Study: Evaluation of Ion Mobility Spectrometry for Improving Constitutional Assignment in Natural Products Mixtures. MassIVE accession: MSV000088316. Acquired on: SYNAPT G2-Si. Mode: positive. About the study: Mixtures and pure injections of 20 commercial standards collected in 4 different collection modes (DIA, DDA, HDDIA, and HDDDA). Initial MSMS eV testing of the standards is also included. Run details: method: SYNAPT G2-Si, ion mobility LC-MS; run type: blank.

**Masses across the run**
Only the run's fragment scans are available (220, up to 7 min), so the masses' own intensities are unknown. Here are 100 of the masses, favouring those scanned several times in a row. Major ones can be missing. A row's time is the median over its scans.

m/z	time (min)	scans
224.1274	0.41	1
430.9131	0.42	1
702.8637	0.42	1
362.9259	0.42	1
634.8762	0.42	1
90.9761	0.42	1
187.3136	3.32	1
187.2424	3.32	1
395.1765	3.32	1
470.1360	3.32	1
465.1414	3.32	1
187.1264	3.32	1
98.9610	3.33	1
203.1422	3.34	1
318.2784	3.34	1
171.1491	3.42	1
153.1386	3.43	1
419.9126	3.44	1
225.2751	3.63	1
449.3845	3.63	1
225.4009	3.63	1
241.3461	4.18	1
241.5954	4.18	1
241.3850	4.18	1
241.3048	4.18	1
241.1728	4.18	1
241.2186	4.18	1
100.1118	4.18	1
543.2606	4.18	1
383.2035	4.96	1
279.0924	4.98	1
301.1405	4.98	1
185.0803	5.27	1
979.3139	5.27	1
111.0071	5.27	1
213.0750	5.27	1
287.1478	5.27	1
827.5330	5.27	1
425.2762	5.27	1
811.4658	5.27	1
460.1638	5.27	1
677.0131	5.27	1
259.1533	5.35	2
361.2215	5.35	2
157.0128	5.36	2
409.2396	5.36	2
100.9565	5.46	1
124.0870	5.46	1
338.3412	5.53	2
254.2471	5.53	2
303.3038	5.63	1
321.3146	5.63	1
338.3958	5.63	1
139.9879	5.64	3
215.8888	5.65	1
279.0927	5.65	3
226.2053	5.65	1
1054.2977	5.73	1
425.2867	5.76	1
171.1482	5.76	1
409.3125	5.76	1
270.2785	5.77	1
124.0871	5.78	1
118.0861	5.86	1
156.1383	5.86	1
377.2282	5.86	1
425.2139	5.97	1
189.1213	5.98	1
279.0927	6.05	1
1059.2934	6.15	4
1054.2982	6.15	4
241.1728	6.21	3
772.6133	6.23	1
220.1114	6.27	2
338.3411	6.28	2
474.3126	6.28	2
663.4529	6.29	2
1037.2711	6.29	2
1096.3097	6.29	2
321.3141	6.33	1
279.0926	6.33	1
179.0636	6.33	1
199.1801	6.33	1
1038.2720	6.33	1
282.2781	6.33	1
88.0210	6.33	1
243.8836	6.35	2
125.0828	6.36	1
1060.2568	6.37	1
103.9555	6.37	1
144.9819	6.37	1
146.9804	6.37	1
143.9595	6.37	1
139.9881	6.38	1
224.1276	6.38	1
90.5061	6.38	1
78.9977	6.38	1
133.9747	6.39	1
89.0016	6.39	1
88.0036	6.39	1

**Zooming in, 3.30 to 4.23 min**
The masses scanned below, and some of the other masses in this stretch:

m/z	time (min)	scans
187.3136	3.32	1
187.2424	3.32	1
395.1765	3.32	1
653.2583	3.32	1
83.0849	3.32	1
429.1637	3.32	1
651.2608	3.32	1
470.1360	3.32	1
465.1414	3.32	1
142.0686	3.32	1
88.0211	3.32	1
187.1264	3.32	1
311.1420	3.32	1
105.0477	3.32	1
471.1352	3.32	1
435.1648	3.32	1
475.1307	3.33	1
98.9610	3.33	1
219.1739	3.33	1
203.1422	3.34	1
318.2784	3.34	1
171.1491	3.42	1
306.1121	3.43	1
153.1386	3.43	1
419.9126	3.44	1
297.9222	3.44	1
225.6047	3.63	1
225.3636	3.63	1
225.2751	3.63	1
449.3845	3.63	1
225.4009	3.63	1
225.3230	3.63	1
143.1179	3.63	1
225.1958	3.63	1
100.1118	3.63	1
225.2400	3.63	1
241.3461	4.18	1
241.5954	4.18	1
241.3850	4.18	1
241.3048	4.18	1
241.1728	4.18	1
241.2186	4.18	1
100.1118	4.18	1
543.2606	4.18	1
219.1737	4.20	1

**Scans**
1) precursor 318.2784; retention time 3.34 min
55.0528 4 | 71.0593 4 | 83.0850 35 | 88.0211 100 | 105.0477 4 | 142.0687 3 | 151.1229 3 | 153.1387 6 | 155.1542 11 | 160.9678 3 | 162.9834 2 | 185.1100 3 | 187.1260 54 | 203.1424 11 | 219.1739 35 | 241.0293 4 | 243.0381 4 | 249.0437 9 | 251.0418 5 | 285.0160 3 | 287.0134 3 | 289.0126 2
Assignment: Tentative composition C21H36NO+. Some main peaks are unassigned, so the spectrum may be mixed.

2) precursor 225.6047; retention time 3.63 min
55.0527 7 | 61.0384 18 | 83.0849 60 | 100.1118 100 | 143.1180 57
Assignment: No confident match or formula.

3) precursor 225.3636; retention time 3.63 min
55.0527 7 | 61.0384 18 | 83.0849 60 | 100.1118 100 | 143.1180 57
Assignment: Not annotated.

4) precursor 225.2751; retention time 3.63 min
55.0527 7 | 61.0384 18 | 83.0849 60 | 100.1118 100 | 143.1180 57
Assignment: Unassigned.

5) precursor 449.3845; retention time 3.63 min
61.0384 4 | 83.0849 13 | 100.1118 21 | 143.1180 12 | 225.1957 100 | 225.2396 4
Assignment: Composition C26H49N4O2+; not identified further. Likely class: Organic carbonic acids and derivatives.
Peak assignments:
  225.1957 = C13H25N2O+
  143.1180 = C7H15N2O+
  100.1118 = C6H14N+
  83.0849 = C6H11+

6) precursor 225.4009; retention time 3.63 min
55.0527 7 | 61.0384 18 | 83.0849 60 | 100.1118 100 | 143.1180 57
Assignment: No confident match or formula.

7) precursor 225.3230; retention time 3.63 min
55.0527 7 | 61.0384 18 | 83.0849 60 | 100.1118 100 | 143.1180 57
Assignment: No confident match or formula.

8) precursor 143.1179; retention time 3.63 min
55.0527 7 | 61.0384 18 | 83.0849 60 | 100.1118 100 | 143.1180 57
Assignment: Composition C7H15N2O+; not identified further. May be an in-source fragment.
Peak assignments:
  143.1180 = precursor
  100.1118 = C6H14N+ loss of HNCO
  83.0849 = C6H11+ loss of CH4N2O

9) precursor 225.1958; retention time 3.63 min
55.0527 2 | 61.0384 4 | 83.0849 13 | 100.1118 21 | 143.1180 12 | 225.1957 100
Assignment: [M+H]+ of Dicyclohexylurea (C13H24N2O); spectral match. O=C(NC1CCCCC1)NC1CCCCC1 A positional isomer or stereoisomer could give the same spectrum.
Peak assignments:
  225.1957 = precursor
  143.1180 = C7H15N2O+ (*NC(=O)NC1CCCCC1)
  100.1118 = C6H14N+ (*NC1CCCCC1)
  83.0849 = C6H11+ (*C1CCCCC1)

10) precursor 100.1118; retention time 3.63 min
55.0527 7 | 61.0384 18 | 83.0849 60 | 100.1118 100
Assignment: Composition C6H14N+; not identified further.
Peak assignments:
  100.1118 = precursor
  83.0849 = C6H11+ loss of NH3

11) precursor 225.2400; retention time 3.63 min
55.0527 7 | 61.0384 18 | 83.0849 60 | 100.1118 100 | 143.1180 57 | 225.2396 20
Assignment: Unassigned.

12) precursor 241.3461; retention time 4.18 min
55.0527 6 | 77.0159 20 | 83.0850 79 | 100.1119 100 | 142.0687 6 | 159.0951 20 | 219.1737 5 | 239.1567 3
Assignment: No confident match or formula.

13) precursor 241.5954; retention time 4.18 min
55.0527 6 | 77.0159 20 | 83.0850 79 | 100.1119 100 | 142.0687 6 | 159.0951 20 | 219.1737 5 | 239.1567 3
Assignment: No annotation.

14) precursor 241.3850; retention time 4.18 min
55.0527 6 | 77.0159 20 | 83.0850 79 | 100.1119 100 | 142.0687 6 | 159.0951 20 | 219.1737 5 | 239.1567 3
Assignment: Unassigned.

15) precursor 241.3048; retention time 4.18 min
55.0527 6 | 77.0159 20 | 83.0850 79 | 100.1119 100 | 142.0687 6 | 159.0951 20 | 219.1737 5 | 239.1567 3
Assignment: No confident match or formula.

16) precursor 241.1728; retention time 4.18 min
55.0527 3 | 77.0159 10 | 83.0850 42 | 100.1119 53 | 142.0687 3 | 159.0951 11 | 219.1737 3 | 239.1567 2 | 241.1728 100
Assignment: Composition C13H25N2S+; not identified further. Likely class: Thioureas.
Peak assignments:
  241.1728 = precursor
  159.0951 = C7H15N2S+ loss of C6H10
  142.0687 = C7H12NS+ loss of C6H13N
  100.1119 = C6H14N+
  83.0850 = C6H11+

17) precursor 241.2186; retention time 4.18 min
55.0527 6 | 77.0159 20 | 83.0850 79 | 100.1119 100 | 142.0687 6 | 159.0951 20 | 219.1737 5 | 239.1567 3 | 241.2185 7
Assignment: Unassigned.

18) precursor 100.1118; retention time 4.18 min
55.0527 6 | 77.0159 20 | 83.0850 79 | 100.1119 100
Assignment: Composition C6H14N+; not identified further.
Peak assignments:
  100.1119 = precursor
  83.0850 = C6H11+ loss of NH3

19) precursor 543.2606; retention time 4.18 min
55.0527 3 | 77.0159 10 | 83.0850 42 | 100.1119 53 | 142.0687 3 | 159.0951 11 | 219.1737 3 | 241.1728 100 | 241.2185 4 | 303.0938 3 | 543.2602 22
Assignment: Fragments with one fitting formula: 100.1119 C6H14N+, 83.0850 C6H11+.

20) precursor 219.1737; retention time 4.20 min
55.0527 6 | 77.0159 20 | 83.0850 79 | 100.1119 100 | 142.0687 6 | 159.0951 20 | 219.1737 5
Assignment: Fragments with one fitting formula: 83.0850 C6H11+.

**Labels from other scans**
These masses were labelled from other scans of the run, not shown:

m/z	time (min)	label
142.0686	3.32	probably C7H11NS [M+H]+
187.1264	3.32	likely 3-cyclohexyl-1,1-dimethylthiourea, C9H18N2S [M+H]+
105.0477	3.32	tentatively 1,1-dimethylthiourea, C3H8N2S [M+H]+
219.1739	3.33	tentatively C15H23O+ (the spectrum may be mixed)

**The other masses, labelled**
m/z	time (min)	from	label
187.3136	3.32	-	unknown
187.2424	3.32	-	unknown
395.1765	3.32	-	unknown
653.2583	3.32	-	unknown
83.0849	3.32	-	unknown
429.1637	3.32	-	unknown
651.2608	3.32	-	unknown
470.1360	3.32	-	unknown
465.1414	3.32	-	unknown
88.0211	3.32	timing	probably [M+H-NH3]+ of the molecule that gives 105.0477 (tentatively 1,1-dimethylthiourea)
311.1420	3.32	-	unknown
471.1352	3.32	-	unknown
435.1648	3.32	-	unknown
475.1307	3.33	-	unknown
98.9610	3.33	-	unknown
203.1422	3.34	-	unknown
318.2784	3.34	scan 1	tentatively C21H36NO+ (the spectrum may be mixed)
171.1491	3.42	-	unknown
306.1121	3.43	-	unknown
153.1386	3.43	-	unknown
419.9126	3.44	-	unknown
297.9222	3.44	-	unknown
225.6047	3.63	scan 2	unknown
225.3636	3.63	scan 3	unknown
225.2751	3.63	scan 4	unknown
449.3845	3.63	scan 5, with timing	probably [2M+H]+ of the molecule that gives 225.1958 (putatively Dicyclohexylurea), usually a lab contaminant
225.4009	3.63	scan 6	unknown
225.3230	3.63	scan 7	unknown
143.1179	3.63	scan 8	C7H15N2O+
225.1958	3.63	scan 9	putatively Dicyclohexylurea, C13H24N2O [M+H]+, usually a lab contaminant
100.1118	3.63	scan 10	C6H14N+
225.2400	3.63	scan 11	unknown
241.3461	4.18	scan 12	unknown
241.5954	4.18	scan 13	unknown
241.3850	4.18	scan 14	unknown
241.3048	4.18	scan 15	unknown
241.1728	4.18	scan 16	C13H25N2S+
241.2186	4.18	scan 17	unknown
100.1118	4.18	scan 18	C6H14N+
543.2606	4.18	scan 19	unknown
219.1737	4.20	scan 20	unknown

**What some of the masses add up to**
- At 3.32 min, 2 masses probably come from one molecule, tentatively 1,1-dimethylthiourea (C3H8N2S): 105.0477 [M+H]+ and 88.0211 [M+H-NH3]+.
- At 3.63 min, 2 masses probably come from one molecule, putatively Dicyclohexylurea (C13H24N2O), usually a lab contaminant: 225.1958 [M+H]+ and 449.3845 [2M+H]+.